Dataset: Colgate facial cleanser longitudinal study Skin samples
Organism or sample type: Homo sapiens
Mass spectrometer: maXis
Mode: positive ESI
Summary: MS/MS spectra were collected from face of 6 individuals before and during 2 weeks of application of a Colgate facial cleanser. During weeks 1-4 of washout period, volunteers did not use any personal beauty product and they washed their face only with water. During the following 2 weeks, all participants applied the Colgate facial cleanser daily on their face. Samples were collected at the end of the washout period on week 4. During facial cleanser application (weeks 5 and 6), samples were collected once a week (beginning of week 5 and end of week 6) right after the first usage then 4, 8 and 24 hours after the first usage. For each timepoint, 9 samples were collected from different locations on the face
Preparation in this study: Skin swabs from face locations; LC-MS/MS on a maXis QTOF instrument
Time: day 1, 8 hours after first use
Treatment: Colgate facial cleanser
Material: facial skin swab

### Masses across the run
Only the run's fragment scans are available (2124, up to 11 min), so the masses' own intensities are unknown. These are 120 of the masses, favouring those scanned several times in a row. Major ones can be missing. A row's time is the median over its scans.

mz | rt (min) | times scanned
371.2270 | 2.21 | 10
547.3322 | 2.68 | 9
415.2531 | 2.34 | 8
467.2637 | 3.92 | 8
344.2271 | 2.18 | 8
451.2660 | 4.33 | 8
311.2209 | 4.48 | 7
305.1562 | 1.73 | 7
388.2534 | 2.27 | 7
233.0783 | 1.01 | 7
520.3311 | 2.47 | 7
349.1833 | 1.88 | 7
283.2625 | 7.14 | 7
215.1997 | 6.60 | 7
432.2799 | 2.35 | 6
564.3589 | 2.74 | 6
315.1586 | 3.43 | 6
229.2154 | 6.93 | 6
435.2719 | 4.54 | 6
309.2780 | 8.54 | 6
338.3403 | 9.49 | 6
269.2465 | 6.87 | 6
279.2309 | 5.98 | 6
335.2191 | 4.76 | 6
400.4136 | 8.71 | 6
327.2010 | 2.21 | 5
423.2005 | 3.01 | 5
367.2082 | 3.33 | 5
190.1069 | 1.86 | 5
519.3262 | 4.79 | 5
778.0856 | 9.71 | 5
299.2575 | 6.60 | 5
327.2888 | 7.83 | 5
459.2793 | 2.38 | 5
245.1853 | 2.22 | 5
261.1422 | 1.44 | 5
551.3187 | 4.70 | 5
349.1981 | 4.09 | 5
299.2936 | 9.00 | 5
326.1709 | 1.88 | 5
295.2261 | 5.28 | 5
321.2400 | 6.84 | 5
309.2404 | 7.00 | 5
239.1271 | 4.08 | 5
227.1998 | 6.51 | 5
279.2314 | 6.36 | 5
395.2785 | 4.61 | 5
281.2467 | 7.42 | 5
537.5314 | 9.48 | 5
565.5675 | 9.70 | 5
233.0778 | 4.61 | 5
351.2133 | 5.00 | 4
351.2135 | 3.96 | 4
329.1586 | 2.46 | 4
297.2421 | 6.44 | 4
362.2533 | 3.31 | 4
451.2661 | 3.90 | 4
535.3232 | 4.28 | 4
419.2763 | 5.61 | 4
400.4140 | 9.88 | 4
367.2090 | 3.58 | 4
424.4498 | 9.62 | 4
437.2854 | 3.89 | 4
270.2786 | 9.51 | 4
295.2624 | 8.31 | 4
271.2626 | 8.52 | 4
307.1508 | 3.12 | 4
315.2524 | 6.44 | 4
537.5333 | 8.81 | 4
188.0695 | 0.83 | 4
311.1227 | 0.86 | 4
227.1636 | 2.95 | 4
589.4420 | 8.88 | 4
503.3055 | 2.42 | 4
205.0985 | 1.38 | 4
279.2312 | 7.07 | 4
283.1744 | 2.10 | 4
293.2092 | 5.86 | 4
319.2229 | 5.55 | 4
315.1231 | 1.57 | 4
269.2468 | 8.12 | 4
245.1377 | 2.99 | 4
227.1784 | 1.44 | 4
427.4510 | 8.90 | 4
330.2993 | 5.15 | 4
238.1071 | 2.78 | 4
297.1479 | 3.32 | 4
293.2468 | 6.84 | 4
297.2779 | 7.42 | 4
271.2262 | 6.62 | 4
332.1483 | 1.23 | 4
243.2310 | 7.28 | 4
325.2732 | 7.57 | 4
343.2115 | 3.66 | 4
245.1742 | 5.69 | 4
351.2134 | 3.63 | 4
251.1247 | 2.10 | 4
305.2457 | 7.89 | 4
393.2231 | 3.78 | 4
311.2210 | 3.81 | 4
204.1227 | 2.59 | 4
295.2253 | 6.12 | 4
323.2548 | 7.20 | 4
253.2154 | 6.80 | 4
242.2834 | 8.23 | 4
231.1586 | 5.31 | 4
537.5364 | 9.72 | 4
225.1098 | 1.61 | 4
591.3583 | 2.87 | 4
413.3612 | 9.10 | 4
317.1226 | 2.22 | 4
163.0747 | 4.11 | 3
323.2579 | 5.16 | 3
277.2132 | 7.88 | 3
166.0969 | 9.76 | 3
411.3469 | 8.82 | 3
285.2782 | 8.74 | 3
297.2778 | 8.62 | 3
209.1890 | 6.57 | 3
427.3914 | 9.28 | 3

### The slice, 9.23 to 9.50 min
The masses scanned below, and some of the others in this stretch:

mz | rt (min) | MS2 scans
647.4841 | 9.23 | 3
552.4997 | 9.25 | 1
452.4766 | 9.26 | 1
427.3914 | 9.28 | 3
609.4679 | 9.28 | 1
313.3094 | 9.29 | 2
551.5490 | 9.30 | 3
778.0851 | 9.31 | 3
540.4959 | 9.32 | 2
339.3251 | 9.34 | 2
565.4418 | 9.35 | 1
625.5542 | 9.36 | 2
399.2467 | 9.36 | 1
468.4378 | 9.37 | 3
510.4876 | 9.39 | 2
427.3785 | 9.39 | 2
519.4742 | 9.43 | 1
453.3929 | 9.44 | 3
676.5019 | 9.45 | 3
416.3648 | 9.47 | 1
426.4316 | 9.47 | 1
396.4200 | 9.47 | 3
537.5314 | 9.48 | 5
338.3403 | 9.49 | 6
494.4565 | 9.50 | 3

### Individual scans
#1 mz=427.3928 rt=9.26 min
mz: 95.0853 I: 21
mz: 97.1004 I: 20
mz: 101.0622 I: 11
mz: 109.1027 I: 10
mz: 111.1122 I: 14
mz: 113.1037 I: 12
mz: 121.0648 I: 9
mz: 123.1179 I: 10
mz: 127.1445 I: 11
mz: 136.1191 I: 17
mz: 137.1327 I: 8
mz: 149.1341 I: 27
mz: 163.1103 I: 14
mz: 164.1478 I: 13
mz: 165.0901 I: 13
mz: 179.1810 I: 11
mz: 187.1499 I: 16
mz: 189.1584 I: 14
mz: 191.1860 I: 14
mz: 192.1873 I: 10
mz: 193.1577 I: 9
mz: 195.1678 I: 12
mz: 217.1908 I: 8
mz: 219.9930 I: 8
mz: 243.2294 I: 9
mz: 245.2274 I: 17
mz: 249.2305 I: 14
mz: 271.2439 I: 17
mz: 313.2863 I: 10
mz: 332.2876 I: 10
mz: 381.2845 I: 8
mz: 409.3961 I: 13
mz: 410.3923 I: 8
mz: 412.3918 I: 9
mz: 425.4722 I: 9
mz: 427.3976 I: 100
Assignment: Fragments with one fitting formula: 137.1327 C10H17+, 97.1004 C7H13+, 95.0853 C7H11+.

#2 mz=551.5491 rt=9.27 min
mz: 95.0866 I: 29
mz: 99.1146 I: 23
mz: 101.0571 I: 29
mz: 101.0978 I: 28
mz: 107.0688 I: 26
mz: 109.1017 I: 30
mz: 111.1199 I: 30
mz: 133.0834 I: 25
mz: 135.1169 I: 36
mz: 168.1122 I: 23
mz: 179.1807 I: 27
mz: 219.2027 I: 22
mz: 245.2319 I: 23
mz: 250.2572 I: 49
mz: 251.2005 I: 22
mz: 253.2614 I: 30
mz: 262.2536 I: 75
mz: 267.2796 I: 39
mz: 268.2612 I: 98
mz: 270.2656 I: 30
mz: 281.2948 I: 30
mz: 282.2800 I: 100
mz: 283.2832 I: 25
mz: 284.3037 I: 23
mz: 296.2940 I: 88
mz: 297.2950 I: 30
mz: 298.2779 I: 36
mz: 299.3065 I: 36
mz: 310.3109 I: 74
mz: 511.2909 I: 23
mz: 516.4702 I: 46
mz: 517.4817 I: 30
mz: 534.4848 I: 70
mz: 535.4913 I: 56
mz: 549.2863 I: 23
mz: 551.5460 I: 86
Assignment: Fragments with one fitting formula: 135.1169 C10H15+, 109.1017 C8H13+, 107.0688 C4H11O3+. Candidate ion formulas, none certain: C35H71N2O2+ 0.21.

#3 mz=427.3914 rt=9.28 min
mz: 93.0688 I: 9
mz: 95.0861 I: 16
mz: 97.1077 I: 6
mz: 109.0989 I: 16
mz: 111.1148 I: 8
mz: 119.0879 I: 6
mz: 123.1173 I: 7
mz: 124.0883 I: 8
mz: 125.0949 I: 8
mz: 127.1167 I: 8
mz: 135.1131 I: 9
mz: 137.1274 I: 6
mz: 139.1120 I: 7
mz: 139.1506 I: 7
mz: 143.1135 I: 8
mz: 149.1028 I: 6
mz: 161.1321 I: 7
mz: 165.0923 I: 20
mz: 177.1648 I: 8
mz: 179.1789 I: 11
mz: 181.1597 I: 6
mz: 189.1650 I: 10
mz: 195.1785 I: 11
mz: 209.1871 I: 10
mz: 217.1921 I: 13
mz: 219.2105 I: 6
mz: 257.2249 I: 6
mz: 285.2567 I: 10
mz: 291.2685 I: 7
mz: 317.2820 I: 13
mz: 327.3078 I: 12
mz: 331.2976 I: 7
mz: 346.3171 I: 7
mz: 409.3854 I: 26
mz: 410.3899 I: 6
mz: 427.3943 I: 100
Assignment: Ion formula C30H51O+; adduct and structure open. A better scan would help confirm this.

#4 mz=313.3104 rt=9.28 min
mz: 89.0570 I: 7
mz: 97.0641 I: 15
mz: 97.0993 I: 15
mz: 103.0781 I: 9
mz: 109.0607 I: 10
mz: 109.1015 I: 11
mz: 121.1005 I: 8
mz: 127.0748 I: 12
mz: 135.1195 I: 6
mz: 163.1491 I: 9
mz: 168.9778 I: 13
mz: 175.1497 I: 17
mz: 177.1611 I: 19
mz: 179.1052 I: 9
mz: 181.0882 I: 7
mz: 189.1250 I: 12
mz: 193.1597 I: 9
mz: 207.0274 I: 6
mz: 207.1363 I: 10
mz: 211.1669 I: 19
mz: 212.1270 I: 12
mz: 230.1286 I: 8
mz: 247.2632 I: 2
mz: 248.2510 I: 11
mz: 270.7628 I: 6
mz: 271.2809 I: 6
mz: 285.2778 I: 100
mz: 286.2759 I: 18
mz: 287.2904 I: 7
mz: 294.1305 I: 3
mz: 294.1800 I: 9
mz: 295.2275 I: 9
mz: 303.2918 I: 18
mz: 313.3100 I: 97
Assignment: Ion C20H41O2+, likely [M+H]+ of C20H40O2; structure open.

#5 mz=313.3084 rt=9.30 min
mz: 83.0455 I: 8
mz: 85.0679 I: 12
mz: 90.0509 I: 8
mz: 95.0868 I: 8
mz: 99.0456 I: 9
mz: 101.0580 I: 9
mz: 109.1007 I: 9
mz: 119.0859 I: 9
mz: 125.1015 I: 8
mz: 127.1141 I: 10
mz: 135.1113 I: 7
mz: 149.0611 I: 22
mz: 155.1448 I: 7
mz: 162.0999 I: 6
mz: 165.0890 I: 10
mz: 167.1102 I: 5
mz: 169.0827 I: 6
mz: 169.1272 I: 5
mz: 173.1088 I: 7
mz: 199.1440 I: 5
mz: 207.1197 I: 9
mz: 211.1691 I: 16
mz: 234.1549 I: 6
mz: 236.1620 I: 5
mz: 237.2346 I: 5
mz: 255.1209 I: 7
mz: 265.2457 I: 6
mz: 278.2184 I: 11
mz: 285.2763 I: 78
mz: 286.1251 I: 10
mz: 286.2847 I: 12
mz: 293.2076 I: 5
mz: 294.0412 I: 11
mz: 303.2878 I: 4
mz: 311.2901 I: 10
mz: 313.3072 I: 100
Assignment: Ion C20H41O2+, likely [M+H]+ of C20H40O2; structure open.

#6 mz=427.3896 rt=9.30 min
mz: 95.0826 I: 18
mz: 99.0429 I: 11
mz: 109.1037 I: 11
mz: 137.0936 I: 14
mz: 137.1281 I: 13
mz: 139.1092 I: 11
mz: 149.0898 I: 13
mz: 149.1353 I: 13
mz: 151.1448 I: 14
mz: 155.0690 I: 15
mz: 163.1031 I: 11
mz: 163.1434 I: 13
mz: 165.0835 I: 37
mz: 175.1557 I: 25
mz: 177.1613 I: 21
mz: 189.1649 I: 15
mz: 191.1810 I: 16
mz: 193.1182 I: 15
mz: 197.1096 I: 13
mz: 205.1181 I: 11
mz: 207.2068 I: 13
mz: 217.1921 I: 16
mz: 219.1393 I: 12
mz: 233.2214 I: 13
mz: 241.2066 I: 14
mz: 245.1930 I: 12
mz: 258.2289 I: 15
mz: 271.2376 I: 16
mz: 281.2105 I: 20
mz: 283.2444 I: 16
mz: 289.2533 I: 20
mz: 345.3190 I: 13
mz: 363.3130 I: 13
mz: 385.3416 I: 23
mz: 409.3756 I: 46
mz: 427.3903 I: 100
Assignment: Tentative composition C30H51O+. A better scan would help confirm this. Some main peaks are unassigned, so the spectrum may be mixed.

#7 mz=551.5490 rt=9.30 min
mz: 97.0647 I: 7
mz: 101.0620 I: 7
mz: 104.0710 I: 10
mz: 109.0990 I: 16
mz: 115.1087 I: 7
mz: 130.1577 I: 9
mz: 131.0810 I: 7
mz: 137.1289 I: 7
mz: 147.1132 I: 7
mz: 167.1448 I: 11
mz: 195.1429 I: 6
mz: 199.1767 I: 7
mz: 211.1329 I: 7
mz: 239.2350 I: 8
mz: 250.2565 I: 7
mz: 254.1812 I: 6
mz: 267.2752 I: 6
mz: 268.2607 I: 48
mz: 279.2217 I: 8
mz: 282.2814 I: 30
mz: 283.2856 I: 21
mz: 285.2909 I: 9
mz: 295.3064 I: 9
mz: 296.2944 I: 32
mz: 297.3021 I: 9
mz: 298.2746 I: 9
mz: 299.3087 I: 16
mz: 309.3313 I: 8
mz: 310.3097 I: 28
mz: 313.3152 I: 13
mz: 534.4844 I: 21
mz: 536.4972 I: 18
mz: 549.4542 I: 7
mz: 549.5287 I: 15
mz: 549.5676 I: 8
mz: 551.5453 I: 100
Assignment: Fragments with one fitting formula: 130.1577 C8H20N+, 104.0710 C4H10NO2+.

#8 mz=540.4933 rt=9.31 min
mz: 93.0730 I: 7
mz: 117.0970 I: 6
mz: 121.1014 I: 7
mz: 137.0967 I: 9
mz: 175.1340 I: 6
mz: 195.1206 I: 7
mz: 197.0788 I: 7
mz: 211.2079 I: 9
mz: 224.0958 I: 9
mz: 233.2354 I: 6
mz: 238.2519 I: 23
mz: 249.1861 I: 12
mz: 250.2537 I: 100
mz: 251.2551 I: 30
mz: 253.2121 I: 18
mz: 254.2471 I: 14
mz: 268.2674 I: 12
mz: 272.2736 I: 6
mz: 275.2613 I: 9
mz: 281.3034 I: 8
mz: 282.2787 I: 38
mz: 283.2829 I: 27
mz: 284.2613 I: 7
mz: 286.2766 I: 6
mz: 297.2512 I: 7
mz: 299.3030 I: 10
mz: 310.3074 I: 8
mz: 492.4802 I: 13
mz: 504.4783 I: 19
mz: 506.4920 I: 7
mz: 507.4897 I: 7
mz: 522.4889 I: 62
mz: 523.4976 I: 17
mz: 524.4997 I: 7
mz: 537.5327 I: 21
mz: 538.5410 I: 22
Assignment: Tentative composition C33H66NO4+.
Peaks:
  522.4889 C33H64NO3+ loss of H2O
  504.4783 C33H62NO2+ loss of 2 H2O
  310.3074 C20H40NO+
  282.2787 C18H36NO+
  254.2471 C16H32NO+
  250.2537 C17H32N+
  238.2519 C16H32N+
  137.0967 C9H13O+
  121.1014 C9H13+

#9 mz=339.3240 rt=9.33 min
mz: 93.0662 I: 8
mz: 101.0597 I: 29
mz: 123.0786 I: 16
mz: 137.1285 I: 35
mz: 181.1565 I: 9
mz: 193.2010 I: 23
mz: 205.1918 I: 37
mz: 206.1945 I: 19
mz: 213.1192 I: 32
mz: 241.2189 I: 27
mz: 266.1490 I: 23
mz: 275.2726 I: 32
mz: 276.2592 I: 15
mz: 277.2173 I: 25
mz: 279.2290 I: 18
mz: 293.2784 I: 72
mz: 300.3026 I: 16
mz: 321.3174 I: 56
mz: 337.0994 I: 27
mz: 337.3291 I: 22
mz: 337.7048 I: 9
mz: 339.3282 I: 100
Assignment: Tentative composition C22H43O2+. A better scan would help confirm this.

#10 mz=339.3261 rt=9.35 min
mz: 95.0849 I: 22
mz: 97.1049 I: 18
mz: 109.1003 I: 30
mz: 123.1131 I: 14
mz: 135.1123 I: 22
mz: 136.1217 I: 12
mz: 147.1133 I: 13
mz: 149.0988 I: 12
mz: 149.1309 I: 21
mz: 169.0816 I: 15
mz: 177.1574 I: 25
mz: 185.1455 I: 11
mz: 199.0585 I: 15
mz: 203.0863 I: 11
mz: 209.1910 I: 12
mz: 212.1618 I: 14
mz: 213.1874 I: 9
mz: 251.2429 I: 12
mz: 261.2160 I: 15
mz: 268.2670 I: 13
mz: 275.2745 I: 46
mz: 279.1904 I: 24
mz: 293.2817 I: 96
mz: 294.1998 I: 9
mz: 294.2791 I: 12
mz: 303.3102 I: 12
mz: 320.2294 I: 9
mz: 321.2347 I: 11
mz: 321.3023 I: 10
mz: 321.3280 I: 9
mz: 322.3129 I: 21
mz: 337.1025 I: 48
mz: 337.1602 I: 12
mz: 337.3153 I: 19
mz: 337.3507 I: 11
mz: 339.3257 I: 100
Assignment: Ion formula C22H43O2+; adduct and structure open.

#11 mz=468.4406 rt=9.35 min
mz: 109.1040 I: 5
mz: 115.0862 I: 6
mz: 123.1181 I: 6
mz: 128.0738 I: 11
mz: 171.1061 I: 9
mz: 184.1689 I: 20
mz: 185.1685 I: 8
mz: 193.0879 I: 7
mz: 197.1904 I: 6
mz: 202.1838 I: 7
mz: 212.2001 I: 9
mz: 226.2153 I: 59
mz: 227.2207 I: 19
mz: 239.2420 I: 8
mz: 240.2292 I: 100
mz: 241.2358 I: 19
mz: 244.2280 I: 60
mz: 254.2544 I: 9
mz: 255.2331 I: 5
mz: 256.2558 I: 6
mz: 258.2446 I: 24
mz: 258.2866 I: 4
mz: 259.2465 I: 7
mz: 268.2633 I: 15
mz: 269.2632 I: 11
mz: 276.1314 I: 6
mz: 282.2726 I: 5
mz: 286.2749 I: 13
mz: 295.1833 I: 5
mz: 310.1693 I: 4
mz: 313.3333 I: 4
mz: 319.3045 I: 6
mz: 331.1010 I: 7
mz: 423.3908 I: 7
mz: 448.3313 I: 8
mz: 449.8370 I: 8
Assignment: Ion formula C29H58NO3+; adduct and structure open.

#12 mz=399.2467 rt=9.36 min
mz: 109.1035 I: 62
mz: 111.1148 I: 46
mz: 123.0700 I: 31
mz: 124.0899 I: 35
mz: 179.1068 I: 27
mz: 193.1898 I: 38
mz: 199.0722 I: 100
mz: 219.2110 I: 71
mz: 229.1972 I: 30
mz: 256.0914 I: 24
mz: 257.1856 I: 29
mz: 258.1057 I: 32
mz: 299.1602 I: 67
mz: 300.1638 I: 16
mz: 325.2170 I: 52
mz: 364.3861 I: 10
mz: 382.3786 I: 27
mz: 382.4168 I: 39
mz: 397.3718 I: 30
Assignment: No confident match or formula.

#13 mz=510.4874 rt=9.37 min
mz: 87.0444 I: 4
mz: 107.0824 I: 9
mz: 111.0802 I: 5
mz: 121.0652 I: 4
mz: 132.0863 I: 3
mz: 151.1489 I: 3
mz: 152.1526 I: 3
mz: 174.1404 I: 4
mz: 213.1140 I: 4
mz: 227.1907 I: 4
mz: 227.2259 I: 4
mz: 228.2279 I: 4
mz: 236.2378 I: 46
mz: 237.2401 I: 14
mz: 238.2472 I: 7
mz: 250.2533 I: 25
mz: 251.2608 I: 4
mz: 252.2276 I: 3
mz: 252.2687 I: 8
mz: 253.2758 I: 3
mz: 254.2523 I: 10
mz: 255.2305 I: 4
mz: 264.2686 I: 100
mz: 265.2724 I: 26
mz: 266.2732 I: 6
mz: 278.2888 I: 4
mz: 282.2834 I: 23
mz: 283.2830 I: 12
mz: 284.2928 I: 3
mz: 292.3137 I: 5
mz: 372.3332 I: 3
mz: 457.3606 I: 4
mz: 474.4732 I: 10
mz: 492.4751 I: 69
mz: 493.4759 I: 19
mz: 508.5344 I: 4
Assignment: Ion C32H64NO3+, likely [M+H]+ of C32H63NO3; structure open. A better scan would help confirm this.
Peaks:
  492.4751 C32H62NO2+ loss of H2O
  264.2686 C18H34N+
  252.2687 C17H34N+
  250.2533 C17H32N+
  236.2378 C16H30N+
  121.0652 C8H9O+
  111.0802 C7H11O+

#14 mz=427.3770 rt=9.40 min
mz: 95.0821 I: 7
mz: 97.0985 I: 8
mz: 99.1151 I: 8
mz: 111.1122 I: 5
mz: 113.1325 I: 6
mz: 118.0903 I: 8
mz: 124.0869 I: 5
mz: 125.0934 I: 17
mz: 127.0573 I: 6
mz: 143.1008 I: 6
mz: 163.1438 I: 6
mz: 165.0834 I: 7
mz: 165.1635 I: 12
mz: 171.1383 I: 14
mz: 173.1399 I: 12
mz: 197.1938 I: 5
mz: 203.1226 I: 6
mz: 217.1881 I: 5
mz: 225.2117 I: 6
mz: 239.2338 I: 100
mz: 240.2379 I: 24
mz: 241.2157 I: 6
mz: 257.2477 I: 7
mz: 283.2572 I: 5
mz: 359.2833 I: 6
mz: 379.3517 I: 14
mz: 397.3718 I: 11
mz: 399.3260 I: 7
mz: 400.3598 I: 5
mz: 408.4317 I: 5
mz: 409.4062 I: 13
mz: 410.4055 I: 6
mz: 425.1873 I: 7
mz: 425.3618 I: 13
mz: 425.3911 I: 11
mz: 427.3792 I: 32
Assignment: Tentative composition C26H51O4+. Some main peaks are unassigned, so the spectrum may be mixed.

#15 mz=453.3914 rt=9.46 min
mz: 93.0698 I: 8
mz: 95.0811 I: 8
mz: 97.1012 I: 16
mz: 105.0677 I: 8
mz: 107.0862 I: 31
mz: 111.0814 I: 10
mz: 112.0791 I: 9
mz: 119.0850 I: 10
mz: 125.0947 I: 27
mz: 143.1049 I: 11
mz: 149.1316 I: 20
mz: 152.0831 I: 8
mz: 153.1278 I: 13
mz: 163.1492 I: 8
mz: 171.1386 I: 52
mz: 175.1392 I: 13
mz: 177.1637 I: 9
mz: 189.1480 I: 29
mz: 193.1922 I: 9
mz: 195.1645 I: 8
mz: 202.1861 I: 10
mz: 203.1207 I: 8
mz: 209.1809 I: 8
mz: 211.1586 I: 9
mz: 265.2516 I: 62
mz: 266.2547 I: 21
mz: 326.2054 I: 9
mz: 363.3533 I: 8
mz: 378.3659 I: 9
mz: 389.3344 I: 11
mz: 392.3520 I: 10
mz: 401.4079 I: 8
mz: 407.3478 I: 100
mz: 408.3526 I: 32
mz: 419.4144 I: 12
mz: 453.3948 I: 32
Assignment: Tentative composition C28H53O4+. Likely class: Fatty Acyls.
Peaks:
  453.3948 C28H53O4+ (precursor)
  407.3478 C26H47O3+ loss of C2H6O
  265.2516 C18H33O+
  189.1480 C10H21O3+
  177.1637 C13H21+
  171.1386 C10H19O2+
  153.1278 C10H17O+
  149.1316 C11H17+
  143.1049 C8H15O2+
  125.0947 C8H13O+
  119.0850 C9H11+
  111.0814 C7H11O+
  107.0862 C8H11+
  97.1012 C7H13+
  93.0698 C7H9+

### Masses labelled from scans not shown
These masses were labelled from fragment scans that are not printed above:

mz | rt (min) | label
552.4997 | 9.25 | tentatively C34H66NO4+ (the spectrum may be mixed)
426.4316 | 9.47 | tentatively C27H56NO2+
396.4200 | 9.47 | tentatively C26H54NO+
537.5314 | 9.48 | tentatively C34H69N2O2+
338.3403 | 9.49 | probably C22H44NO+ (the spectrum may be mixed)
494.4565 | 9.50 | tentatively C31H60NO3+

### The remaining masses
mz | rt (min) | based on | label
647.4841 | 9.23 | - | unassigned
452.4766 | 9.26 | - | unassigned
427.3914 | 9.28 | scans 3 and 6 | probably C30H51O+
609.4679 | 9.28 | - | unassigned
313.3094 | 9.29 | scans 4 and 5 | probably C20H40O2 [M+H]+
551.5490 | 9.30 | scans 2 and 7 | unassigned
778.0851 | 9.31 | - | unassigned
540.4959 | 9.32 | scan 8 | tentatively C33H66NO4+
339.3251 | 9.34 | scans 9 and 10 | tentatively C22H43O2+
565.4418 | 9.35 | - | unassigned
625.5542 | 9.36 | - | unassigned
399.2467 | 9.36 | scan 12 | unassigned
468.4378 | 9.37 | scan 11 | probably C29H58NO3+
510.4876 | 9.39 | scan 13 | probably C32H63NO3 [M+H]+
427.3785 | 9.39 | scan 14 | tentatively C26H51O4+ (the spectrum may be mixed)
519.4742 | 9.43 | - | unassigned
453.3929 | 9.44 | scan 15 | tentatively C28H53O4+
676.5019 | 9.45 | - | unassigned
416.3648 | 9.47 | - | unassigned